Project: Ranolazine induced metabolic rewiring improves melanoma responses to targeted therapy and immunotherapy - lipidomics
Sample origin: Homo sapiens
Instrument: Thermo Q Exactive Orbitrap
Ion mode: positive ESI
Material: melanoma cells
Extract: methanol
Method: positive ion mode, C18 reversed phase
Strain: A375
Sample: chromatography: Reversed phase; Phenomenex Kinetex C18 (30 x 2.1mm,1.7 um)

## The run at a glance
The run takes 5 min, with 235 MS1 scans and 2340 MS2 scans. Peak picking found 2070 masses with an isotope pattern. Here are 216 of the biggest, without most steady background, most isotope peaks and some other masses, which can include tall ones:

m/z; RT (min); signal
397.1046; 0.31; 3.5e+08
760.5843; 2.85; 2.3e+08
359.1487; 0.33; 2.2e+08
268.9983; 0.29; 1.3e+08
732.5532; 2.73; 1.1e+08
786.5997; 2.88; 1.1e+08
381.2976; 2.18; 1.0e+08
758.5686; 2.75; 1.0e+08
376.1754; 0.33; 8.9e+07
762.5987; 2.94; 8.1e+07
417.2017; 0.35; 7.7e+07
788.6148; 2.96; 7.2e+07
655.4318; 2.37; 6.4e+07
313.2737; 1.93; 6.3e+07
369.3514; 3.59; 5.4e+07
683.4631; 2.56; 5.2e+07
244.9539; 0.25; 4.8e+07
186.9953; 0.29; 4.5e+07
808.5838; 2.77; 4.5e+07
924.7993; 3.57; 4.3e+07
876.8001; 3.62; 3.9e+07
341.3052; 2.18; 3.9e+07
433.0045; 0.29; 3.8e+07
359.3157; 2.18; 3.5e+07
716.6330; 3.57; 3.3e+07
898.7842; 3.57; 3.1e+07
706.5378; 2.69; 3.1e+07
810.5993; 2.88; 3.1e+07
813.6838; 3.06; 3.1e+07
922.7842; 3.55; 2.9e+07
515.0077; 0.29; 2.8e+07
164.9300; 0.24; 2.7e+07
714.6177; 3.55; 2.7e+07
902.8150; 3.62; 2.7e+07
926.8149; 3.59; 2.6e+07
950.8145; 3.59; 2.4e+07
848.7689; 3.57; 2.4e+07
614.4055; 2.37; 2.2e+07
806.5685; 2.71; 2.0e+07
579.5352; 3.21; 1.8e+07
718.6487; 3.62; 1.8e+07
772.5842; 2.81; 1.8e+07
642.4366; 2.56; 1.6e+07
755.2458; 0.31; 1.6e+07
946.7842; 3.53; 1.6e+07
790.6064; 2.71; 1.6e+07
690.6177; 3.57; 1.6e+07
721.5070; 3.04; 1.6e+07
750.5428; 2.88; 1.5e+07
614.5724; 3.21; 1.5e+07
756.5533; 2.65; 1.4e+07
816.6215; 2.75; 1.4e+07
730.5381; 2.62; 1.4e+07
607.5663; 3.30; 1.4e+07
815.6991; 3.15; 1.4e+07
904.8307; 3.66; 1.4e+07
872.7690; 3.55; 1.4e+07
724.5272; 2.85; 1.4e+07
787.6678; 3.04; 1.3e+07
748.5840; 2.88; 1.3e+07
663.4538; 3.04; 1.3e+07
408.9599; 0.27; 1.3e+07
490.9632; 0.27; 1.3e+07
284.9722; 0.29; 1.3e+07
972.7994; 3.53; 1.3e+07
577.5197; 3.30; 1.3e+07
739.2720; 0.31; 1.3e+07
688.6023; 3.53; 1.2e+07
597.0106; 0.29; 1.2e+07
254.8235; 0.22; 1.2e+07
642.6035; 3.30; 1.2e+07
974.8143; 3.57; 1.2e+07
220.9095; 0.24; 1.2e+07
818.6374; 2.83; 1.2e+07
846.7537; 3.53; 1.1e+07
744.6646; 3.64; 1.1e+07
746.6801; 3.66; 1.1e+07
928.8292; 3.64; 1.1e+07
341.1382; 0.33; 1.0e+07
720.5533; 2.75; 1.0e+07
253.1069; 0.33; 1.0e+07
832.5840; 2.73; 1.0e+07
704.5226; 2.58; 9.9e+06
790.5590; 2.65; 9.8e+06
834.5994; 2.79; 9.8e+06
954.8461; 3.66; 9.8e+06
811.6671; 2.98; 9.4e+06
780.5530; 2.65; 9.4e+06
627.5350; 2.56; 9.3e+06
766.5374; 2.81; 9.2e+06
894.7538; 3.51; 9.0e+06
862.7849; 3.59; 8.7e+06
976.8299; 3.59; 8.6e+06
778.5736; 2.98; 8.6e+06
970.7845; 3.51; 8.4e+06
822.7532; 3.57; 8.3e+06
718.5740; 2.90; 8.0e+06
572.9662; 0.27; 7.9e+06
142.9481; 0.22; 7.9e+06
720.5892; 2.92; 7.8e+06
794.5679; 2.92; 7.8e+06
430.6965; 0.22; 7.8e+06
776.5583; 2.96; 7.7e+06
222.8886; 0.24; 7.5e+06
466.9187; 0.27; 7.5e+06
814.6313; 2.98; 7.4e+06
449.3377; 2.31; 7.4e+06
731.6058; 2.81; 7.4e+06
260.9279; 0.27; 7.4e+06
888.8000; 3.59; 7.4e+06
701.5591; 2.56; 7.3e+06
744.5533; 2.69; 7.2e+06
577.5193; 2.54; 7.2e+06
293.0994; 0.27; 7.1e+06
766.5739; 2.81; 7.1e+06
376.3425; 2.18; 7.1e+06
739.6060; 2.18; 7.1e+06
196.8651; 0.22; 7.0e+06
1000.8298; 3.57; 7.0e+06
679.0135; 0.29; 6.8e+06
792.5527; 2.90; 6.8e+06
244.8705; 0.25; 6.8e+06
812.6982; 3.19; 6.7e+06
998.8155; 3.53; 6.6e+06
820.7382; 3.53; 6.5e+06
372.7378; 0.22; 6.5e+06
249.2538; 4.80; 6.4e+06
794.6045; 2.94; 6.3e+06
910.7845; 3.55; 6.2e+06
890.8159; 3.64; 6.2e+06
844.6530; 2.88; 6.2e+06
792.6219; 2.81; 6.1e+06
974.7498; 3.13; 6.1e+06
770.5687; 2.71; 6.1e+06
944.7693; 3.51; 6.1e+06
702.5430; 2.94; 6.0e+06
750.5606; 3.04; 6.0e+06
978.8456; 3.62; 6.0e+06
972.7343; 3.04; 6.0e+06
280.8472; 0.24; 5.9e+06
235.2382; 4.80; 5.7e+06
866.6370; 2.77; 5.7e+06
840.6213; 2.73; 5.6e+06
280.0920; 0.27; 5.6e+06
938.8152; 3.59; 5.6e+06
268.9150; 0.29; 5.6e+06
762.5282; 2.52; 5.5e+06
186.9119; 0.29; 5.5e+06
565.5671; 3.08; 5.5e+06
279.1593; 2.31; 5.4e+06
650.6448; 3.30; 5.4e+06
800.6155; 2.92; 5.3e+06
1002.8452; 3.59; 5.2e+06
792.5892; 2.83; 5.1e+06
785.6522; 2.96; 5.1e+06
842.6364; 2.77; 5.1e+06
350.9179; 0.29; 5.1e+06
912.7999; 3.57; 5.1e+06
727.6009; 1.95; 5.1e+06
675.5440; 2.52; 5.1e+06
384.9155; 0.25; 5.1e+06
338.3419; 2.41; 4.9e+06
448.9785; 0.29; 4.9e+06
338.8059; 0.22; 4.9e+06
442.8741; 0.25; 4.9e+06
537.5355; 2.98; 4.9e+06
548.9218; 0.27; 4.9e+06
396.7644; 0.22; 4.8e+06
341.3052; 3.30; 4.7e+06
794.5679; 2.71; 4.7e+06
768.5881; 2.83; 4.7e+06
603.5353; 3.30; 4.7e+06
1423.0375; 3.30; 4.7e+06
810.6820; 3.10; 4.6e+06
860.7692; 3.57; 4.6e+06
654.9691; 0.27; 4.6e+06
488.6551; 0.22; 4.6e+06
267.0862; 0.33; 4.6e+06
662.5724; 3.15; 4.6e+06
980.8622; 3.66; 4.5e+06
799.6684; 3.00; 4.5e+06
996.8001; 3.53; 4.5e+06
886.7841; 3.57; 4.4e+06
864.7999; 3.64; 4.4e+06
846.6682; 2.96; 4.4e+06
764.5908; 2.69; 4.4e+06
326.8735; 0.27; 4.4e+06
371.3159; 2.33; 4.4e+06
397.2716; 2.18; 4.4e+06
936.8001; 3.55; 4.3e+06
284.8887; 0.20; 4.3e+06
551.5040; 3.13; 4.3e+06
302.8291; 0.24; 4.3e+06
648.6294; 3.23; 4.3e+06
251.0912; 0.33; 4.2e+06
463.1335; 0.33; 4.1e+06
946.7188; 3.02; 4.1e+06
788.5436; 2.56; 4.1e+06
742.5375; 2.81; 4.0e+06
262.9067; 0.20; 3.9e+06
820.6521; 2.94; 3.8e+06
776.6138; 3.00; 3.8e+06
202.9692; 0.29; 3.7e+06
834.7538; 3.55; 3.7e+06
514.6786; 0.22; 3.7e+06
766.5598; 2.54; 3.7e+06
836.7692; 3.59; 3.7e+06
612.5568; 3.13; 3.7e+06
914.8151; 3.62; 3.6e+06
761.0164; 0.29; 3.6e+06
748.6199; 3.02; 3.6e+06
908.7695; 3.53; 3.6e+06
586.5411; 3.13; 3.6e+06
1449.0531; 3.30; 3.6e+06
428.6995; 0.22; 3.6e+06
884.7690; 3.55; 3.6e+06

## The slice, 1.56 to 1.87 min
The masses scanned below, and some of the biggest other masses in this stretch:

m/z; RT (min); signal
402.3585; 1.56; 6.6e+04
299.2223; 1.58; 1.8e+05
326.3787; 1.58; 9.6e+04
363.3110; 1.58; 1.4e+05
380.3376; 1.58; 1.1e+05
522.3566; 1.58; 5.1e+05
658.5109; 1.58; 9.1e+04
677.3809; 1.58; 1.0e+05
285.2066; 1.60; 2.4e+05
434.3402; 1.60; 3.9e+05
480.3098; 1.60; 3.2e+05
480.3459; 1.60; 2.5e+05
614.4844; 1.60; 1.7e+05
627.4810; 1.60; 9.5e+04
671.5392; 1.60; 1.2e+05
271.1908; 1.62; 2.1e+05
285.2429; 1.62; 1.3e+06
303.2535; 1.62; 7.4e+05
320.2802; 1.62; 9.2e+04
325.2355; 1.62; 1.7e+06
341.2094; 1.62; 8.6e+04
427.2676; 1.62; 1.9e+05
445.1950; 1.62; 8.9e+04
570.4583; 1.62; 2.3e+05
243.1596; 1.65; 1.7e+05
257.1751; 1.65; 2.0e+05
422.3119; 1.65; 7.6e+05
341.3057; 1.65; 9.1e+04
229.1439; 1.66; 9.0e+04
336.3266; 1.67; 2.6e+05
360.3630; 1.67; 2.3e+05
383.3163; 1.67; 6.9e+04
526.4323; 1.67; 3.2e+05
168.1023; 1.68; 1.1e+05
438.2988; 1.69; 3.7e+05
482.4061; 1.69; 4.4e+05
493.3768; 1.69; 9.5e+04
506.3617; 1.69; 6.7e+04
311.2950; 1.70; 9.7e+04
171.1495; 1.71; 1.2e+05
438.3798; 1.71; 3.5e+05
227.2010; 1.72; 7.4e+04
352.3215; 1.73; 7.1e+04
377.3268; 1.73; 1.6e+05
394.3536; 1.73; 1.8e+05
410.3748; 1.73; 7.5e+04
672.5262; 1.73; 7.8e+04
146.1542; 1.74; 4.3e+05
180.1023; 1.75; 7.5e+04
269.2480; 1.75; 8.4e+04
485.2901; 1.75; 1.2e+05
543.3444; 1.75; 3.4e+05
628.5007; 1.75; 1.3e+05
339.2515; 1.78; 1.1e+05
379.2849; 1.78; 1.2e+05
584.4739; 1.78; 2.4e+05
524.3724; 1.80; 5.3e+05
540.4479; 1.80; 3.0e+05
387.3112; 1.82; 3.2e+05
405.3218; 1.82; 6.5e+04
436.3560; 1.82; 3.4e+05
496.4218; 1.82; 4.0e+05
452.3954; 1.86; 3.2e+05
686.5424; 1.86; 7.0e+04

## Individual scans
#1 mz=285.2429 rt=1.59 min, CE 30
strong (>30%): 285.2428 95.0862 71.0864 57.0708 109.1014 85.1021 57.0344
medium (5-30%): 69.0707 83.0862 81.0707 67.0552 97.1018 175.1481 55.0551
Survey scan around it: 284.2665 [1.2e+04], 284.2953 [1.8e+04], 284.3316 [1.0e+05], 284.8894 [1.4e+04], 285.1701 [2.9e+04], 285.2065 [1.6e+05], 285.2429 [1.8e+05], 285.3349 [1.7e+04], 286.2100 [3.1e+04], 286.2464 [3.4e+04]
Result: Ion formula C17H33O3+; adduct and structure open.
Fragment ions:
- 285.2428 C17H33O3+ (precursor)
- 109.1014 C8H13+ (C9H20O3 lost)
- 97.1018 C7H13+ (C10H20O3 lost)
- 95.0862 C7H11+ (C10H22O3 lost)
- 85.1021 C6H13+
- 83.0862 C6H11+
- 81.0707 C6H9+
- 71.0864 C5H11+
- 69.0707 C5H9+
- 67.0552 C5H7+
- 57.0708 C4H9+
- 57.0344 C3H5O+
- 55.0551 C4H7+

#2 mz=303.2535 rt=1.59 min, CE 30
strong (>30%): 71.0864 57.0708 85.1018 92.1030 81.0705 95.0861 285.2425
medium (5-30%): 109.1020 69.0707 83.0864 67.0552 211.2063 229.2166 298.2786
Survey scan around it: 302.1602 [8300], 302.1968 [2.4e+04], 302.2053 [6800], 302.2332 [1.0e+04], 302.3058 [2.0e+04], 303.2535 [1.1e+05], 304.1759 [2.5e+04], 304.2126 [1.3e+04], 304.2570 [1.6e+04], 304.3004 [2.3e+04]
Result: [M+H]+ of C17H34O4. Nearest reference: MG 14:0; the fit is partial.
Fragment ions:
- 229.2166 C14H29O2+ (C3H6O2 lost)
- 211.2063 C14H27O+ (C3H8O3 lost)
- 109.1020 C8H13+
- 95.0861 C7H11+
- 85.1018 C6H13+
- 83.0864 C6H11+
- 81.0705 C6H9+
- 71.0864 C5H11+
- 69.0707 C5H9+
- 67.0552 C5H7+
- 57.0708 C4H9+

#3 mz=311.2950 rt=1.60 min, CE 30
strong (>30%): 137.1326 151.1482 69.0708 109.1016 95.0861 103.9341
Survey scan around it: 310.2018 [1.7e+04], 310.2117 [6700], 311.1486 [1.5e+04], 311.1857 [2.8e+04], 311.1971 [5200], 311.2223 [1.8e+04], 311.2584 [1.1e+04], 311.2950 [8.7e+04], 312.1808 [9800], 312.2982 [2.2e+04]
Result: Ion formula C20H39O2+; adduct and structure open. May be an in-source fragment.
Fragment ions:
- 151.1482 C11H19+ (C9H20O2 lost)
- 137.1326 C10H17+ (C10H22O2 lost)
- 109.1016 C8H13+
- 95.0861 C7H11+
- 69.0708 C5H9+

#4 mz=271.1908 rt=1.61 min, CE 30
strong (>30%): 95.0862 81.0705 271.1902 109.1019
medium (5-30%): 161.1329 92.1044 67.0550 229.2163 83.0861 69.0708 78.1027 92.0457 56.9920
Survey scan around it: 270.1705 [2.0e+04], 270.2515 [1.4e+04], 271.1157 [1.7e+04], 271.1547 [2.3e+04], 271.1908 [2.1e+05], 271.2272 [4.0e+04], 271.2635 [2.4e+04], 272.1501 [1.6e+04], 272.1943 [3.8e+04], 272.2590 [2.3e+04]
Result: Ion formula C15H27O4+; adduct and structure open.
Fragment ions:
- 271.1902 C15H27O4+ (precursor)
- 161.1329 C12H17+
- 109.1019 C8H13+ (C7H14O4 lost)
- 95.0862 C7H11+ (C8H16O4 lost)
- 83.0861 C6H11+ (C9H16O4 lost)
- 81.0705 C6H9+ (C9H18O4 lost)
- 69.0708 C5H9+
- 67.0550 C5H7+

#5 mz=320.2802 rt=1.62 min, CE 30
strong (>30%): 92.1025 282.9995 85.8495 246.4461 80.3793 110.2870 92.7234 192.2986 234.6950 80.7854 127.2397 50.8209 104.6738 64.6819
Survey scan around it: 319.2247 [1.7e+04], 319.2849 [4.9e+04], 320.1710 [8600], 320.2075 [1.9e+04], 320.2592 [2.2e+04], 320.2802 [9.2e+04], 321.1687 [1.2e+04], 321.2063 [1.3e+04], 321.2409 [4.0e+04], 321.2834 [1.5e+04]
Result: Ion formula probably C17H38NO4+. This ion alone may not settle the call. Some main peaks are unassigned, so the spectrum may be mixed.

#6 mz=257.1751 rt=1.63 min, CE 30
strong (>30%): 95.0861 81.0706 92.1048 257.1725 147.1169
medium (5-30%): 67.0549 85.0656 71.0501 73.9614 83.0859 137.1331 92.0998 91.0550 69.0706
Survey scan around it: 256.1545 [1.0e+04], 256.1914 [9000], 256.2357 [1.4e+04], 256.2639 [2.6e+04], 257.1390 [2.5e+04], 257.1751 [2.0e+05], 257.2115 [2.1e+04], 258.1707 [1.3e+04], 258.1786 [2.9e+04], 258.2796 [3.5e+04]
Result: Ion formula probably C14H25O4+.
Fragment ions:
- 147.1169 C11H15+
- 137.1331 C10H17+ (C4H8O4 lost)
- 95.0861 C7H11+ (C7H14O4 lost)
- 91.0550 C7H7+
- 85.0656 C5H9O+ (C9H16O3 lost)
- 83.0859 C6H11+ (C8H14O4 lost)
- 81.0706 C6H9+ (C8H16O4 lost)
- 71.0501 C4H7O+ (C10H18O3 lost)
- 69.0706 C5H9+ (C9H16O4 lost)
- 67.0549 C5H7+ (C9H18O4 lost)

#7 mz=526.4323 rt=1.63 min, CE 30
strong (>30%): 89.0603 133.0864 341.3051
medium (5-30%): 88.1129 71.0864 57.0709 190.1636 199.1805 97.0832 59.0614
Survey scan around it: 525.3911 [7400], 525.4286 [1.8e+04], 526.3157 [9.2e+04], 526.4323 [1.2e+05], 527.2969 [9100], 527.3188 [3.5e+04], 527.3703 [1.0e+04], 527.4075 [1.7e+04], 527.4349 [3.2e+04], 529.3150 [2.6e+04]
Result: Small ions: 89.0603 C4H9O2+, 88.1129 C5H14N+, 71.0864 C5H11+, 59.0614 C2H7N2+, 57.0709 C4H9+.

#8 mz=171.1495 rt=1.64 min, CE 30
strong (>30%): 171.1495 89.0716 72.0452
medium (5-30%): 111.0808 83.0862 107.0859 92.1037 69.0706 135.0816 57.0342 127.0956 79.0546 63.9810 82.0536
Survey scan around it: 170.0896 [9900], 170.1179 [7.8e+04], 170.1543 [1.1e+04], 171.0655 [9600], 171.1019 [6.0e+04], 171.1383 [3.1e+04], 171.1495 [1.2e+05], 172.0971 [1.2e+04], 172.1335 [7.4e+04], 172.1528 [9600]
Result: [M+H]+ of C9H18N2O; best candidate, uncertain: 3-Cyclohexyl-1,1-dimethylurea, CN(C)C(=O)NC1CCCCC1. The spectrum may be mixed.
Fragment ions:
- 171.1495 C9H19N2O+ (precursor)
- 111.0808 C7H11O+ (C2H8N2 lost)
- 107.0859 C8H11+
- 89.0716 C3H9N2O+ (C6H10 lost)
- 83.0862 C6H11+ (C3H8N2O lost)
- 79.0546 C6H7+
- 72.0452 C3H6NO+ (C6H13N lost)
- 69.0706 C5H9+ (C4H10N2O lost)
- 57.0342 C3H5O+ (C6H14N2 lost)
Ranked candidates for C9H18N2O [M+H]+:
- 3-Cyclohexyl-1,1-dimethylurea, CN(C)C(=O)NC1CCCCC1 0.62
- none of these 0.38

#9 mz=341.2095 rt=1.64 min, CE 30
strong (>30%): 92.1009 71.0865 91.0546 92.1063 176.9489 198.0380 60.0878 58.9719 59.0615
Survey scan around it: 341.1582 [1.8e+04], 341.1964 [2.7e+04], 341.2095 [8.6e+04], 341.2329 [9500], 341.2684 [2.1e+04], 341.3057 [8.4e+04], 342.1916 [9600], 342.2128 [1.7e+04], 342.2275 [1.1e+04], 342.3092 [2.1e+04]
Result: Comes out with scan 2, and together they fit one molecule, C17H34O4, as [M+H]+ there and [M+K]+ here. That would make the ion C17H34KO4+.

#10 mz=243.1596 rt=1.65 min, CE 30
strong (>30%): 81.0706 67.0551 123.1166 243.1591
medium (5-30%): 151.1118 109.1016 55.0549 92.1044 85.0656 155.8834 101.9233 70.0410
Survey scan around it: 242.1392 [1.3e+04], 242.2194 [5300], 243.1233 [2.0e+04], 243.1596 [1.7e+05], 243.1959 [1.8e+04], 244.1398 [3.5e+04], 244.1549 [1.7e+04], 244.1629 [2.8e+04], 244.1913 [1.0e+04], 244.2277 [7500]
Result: Ion formula probably C13H23O4+. Class: Glycerolipids.
Fragment ions:
- 243.1591 C13H23O4+ (precursor)
- 151.1118 C10H15O+ (C3H8O3 lost)
- 123.1166 C9H15+ (C4H8O4 lost)
- 109.1016 C8H13+ (C5H10O4 lost)
- 85.0656 C5H9O+ (C8H14O3 lost)
- 81.0706 C6H9+ (C7H14O4 lost)
- 67.0551 C5H7+ (C8H16O4 lost)
- 55.0549 C4H7+ (C9H16O4 lost)

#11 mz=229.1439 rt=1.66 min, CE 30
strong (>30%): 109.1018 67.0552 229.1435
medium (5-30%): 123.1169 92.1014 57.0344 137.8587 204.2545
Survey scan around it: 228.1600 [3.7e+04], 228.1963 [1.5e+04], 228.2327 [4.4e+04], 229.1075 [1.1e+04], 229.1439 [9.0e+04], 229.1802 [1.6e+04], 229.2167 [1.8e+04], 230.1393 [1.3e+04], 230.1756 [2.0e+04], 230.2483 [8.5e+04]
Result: C12H21O4+; most likely C12H20O4 as [M+H]+. No structure assigned.
Fragment ions:
- 229.1435 C12H21O4+ (precursor)
- 123.1169 C9H15+ (C3H6O4 lost)
- 109.1018 C8H13+ (C4H8O4 lost)
- 67.0552 C5H7+ (C7H14O4 lost)
- 57.0344 C3H5O+ (C9H16O3 lost)

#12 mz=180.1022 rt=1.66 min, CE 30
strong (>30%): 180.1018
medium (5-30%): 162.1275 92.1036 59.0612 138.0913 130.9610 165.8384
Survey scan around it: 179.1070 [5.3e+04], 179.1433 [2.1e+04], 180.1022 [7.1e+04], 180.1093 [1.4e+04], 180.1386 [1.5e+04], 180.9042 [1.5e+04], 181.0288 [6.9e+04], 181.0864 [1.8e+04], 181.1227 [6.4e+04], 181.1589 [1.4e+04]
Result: Ion formula probably C10H14NO2+.

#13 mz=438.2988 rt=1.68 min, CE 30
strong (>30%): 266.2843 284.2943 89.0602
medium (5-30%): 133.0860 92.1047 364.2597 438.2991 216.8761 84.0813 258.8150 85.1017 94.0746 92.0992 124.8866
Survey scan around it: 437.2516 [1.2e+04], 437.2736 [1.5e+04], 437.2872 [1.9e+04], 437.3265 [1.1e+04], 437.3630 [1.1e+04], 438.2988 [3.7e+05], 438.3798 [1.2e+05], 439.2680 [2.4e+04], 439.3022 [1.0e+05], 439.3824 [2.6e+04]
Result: Probably LPE O-16:1, C21H44NO6P, as [M+H]+. This scan alone may not settle the call.
Fragment ions:
- 438.2991 C21H45NO6P+ (precursor)
- 266.2843 C18H36N+ (C3H9O6P lost)
- 85.1017 C6H13+
- 84.0813 C5H10N+

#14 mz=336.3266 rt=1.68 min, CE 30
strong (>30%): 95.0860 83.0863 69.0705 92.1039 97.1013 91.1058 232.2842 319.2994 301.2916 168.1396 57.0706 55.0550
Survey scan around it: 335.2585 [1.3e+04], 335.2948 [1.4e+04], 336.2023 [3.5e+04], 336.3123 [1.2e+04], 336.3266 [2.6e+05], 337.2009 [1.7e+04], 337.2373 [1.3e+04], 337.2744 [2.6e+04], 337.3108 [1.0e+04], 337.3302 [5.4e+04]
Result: Ion formula probably C22H42NO+.
Fragment ions:
- 301.2916 C22H37+ (H2O + NH3 lost)
- 168.1396 C10H18NO+ (C12H24 lost)
- 97.1013 C7H13+
- 95.0860 C7H11+
- 83.0863 C6H11+
- 69.0705 C5H9+
- 57.0706 C4H9+
- 55.0550 C4H7+

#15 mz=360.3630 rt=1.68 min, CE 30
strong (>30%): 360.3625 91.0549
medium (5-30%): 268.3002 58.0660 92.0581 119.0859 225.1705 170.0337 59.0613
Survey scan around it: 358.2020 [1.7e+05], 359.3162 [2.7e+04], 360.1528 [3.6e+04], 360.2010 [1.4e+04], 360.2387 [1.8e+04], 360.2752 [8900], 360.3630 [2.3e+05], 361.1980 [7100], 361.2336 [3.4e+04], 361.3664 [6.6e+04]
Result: Cetalkonium, CCCCCCCCCCCCCCCC[N+](C)(C)Cc1ccccc1 or a close isomer (C25H46N, [M]+). Class: Benzene and substituted derivatives.
Fragment ions:
- 360.3625 C25H46N+ (precursor)
- 268.3002 C18H38N+ (C7H8 lost)
- 119.0859 C9H11+
- 91.0549 C7H7+
- 58.0660 C3H8N+

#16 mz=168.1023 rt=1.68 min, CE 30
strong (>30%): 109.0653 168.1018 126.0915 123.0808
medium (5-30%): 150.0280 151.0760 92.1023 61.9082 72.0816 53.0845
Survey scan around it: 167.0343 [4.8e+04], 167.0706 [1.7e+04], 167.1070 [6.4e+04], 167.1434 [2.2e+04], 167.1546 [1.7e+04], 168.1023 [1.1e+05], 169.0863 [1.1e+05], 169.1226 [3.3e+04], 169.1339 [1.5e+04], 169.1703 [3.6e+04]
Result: C9H14NO2+; most likely C9H13NO2 as [M+H]+. No structure assigned.
Fragment ions:
- 168.1018 C9H14NO2+ (precursor)
- 151.0760 C9H11O2+ (NH3 lost)
- 126.0915 C7H12NO+ (C2H2O lost)
- 123.0808 C8H11O+ (CH3NO lost)
- 109.0653 C7H9O+ (C2H5NO lost)
- 72.0816 C4H10N+ (C5H4O2 lost)
Ranked candidates:
- Azaspirodecanedione, O=C1CC2(CCCC2)CC(=O)N1 as [M+H]+ 0.48
- p-Tolyl acetate, CC(=O)Oc1ccc(C)cc1 as [M+NH4]+ 0.12
- o-Tolyl acetate, CC(=O)Oc1ccccc1C as [M+NH4]+ 0.04
- none of these 0.36

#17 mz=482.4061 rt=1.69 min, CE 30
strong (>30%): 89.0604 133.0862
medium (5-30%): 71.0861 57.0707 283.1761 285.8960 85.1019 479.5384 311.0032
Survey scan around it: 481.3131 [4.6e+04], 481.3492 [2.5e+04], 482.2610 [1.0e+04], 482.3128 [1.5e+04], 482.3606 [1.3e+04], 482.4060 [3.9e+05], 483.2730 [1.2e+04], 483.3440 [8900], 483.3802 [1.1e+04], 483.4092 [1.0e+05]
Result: C25H56NO7+; most likely C25H52O7 as [M+NH4]+. No structure assigned. Class: Organooxygen compounds.
Fragment ions:
- 283.1761 C12H27O7+ (C13H29N lost)
- 85.1019 C6H13+
- 71.0861 C5H11+
- 57.0707 C4H9+

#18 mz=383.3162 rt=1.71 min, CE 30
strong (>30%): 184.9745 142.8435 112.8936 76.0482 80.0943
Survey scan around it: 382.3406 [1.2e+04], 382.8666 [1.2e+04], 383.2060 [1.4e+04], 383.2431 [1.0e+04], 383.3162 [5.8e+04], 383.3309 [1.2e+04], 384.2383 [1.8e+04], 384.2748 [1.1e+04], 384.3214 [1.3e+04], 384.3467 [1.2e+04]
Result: Ion formula probably C23H43O4+. This ion alone may not settle the call. Some main peaks are unassigned, so the spectrum may be mixed. The spectrum may be mixed.

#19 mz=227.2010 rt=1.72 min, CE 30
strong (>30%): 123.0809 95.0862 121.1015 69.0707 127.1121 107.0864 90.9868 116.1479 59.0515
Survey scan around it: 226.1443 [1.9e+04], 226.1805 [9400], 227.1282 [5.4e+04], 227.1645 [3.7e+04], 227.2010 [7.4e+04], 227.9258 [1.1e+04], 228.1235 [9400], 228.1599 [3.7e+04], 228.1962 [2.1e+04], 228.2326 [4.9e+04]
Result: Ion formula probably C14H27O2+. The spectrum may be mixed.
Fragment ions:
- 127.1121 C8H15O+ (C6H12O lost)
- 123.0809 C8H11O+
- 121.1015 C9H13+
- 107.0864 C8H11+
- 95.0862 C7H11+ (C7H16O2 lost)
- 69.0707 C5H9+ (C9H18O2 lost)
Ranked candidates for C14H26O2 [M+H]+:
- 9E-Dodecenyl acetate, CCC=CCCCCCCCCOC(C)=O 0.27
- 3-(2,4-dimethylheptyl)-5-methyloxolan-2-one, CCCC(C)CC(C)CC1CC(C)OC1=O 0.07
- none of these 0.66

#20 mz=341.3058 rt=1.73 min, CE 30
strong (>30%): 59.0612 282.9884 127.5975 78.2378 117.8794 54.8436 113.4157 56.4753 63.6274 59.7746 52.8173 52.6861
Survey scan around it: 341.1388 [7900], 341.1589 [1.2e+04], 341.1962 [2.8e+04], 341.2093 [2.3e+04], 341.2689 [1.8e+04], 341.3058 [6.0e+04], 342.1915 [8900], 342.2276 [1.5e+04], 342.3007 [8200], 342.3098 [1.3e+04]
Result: Ion formula probably C21H41O3+. This scan alone may not settle the call. Some main peaks are unassigned, so the spectrum may be mixed. The spectrum may be mixed.

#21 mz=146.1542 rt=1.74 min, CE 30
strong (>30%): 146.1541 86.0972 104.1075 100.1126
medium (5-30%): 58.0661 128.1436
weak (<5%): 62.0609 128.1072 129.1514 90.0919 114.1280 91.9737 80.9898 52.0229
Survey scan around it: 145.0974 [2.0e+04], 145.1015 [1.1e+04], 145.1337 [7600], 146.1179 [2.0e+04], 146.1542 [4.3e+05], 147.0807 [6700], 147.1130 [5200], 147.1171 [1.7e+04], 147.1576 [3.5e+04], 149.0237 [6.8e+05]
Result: C8H20NO+; most likely C8H19NO as [M+H]+. No structure assigned. Class: Organonitrogen compounds.
Fragment ions:
- 146.1541 C8H20NO+ (precursor)
- 128.1436 C8H18N+ (H2O lost)
- 104.1075 C5H14NO+ (C3H6 lost)
- 100.1126 C6H14N+ (C2H6O lost)
- 86.0972 C5H12N+ (C3H8O lost)
- 62.0609 C2H8NO+ (C6H12 lost)
- 58.0661 C3H8N+ (C5H12O lost)
Ranked candidates for C8H19NO [M+H]+:
- N-ethyl-N-propylpropan-1-amine oxide, CCC[N+]([O-])(CC)CCC 0.31
- CCCC[N+](C)([O-])CCC (in silico) 0.06
- none of these 0.63

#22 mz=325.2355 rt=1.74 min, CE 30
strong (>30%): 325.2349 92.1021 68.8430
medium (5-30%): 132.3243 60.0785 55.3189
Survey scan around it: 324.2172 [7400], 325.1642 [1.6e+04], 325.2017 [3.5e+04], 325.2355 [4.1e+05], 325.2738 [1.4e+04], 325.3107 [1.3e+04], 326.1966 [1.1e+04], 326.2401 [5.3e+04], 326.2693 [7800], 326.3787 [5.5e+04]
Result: Comes out with scan 2, and the two masses fit one molecule, C17H34O4, as [M+H]+ there and [M+Na]+ here. So this ion is probably C17H34NaO4+.

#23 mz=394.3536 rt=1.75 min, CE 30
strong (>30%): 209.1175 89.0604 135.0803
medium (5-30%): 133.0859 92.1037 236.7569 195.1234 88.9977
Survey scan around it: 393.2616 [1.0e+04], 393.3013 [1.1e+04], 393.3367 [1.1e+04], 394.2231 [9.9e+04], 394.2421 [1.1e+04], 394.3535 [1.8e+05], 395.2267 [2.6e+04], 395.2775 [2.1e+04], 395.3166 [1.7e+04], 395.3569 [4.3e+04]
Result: Ion formula probably C21H48NO5+. This spectrum alone may not be enough to confirm it.

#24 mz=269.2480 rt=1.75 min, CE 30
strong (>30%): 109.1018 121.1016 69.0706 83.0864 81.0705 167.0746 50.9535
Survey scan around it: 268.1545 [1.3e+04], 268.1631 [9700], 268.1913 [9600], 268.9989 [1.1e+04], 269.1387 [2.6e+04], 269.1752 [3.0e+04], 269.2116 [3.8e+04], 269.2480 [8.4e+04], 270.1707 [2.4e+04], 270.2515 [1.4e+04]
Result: Ion formula C17H33O2+; adduct and structure open.
Fragment ions:
- 121.1016 C9H13+
- 109.1018 C8H13+ (C9H20O2 lost)
- 83.0864 C6H11+ (C11H22O2 lost)
- 81.0705 C6H9+ (C11H24O2 lost)
- 69.0706 C5H9+

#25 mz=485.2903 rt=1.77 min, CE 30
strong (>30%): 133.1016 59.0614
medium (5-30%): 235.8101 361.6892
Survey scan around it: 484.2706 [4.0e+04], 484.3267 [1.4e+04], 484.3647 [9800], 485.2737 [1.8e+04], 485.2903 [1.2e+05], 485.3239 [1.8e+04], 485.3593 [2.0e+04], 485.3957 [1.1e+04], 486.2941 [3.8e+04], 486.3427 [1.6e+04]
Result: [M+H]+ of C29H40O6, probably CCCc1ccc(C2OC(C(O)CO)C3OC(c4ccc(CCC)cc4)OC(CCC)C3O2)cc1.
Fragment ions:
- 133.1016 C10H13+
Ranked candidates for C29H40O6 [M+H]+:
- CCCc1ccc(C2OC(C(O)CO)C3OC(c4ccc(CCC)cc4)OC(CCC)C3O2)cc1 0.81
- none of these 0.19

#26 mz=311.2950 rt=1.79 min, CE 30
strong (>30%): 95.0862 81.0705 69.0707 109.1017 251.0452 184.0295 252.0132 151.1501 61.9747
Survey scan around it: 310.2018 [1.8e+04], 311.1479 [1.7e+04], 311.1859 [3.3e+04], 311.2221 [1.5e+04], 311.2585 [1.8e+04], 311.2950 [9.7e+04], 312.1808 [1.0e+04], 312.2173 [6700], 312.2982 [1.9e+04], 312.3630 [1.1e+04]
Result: Ion formula C20H39O2+; adduct and structure open.
Fragment ions:
- 109.1017 C8H13+
- 95.0862 C7H11+
- 81.0705 C6H9+
- 69.0707 C5H9+
Ranked candidates for C20H38O2 [M+H]+:
- 2-[(9Z,12Z)-octadeca-9,12-dienoxy]ethanol, CCCCCC=CCC=CCCCCCCCCOCCO 0.42
- CC(C)C1CCC(C)(C2C(O)C(C)CCC2C(C)C)CC1O 0.04
- CC1CCC(C(C)C)C(O)(C2(C)CCC(C(C)C)C(O)C2)C1 0.03
- CC(C)C1CCC(C)(C2(C)CCC(C(C)C)C(O)C2)CC1O 0.03
- none of these 0.48

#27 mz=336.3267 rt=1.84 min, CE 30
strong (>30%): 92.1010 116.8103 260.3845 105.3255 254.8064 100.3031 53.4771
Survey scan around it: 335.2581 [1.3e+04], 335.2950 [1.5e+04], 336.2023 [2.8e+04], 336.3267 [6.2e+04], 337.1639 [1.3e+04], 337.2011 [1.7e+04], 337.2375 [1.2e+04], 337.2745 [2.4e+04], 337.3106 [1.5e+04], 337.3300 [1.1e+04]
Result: Ion formula probably C22H42NO+. This scan alone may not settle the call. Some main peaks are unassigned, so the spectrum may be mixed. The spectrum may be mixed.

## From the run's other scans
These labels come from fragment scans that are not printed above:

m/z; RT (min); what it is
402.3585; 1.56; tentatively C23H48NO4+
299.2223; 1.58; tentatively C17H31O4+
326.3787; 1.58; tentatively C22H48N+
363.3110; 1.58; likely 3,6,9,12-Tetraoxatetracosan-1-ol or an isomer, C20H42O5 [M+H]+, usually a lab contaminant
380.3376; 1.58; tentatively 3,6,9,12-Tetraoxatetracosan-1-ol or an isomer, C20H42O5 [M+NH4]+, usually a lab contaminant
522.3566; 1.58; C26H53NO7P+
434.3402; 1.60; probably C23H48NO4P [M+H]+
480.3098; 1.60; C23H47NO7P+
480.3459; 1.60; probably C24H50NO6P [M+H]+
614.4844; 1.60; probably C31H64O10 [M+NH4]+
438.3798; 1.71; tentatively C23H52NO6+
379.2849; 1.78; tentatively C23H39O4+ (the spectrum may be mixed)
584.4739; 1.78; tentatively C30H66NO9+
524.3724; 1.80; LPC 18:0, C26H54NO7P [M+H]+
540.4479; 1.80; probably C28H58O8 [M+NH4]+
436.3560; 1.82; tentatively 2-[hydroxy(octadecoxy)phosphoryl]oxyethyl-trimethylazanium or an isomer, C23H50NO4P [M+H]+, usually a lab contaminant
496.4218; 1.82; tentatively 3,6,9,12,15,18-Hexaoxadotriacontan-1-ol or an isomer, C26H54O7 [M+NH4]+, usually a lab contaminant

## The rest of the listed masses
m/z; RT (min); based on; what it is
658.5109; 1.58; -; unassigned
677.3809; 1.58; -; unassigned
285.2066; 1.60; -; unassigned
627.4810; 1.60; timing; probably [2M+Na]+ of the molecule that gives 303.2535 (tentatively MG 14:0 or an isomer)
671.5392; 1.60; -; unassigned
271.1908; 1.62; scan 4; C15H27O4+
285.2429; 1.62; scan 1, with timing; probably [M+H-H2O]+ of the molecule that gives 303.2535 (tentatively MG 14:0 or an isomer)
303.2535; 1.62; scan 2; tentatively MG 14:0 or an isomer, C17H34O4 [M+H]+
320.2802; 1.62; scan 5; tentatively C17H38NO4+ (the spectrum may be mixed)
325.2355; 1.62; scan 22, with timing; probably [M+Na]+ of the molecule that gives 303.2535 (tentatively MG 14:0 or an isomer)
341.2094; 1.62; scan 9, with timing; probably [M+K]+ of the molecule that gives 303.2535 (tentatively MG 14:0 or an isomer)
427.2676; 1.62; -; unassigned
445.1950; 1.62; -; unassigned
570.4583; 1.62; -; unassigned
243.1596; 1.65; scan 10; tentatively C13H23O4+
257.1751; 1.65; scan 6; tentatively C14H25O4+
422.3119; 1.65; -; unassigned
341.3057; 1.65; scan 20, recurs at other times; tentatively C21H41O3+ (the spectrum may be mixed) (perhaps background, or a peak's tail)
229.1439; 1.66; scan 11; probably C12H20O4 [M+H]+
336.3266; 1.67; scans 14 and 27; tentatively C22H42NO+
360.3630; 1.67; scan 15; Cetalkonium or an isomer, C25H46N [M]+, usually a lab contaminant
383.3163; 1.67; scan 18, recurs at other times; tentatively C23H43O4+ (the spectrum may be mixed) (perhaps background, or a peak's tail)
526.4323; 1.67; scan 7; unassigned
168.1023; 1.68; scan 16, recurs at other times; probably C9H13NO2 [M+H]+ (perhaps background, or a peak's tail)
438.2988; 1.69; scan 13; likely LPE O-16:1, C21H44NO6P [M+H]+
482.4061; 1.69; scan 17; probably C25H52O7 [M+NH4]+
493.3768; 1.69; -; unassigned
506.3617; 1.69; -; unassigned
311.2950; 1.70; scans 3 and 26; C20H39O2+
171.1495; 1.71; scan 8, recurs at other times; tentatively 3-Cyclohexyl-1,1-dimethylurea, C9H18N2O [M+H]+ (the spectrum may be mixed) (perhaps background, or a peak's tail)
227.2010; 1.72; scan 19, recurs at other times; tentatively C14H27O2+ (the spectrum may be mixed) (perhaps background, or a peak's tail)
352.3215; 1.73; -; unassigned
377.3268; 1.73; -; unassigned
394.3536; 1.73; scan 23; tentatively C21H48NO5+
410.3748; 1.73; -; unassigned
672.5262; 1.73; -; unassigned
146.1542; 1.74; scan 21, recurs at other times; probably C8H19NO [M+H]+ (perhaps background, or a peak's tail)
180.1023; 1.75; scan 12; tentatively C10H14NO2+
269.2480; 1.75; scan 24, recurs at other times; C17H33O2+ (perhaps background, or a peak's tail)
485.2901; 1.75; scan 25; likely CCCc1ccc(C2OC(C(O)CO)C3OC(c4ccc(CCC)cc4)OC(CCC)C3O2)cc1, C29H40O6 [M+H]+
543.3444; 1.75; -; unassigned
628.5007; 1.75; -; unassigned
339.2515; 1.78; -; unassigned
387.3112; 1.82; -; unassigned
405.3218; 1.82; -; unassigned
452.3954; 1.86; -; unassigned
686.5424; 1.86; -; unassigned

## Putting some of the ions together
- At 1.62 min, 5 masses probably come from one molecule, tentatively MG 14:0 or an isomer (C17H34O4): 303.2535 [M+H]+, 325.2355 [M+Na]+, 341.2094 [M+K]+, 285.2429 [M+H-H2O]+ and 627.4810 [2M+Na]+.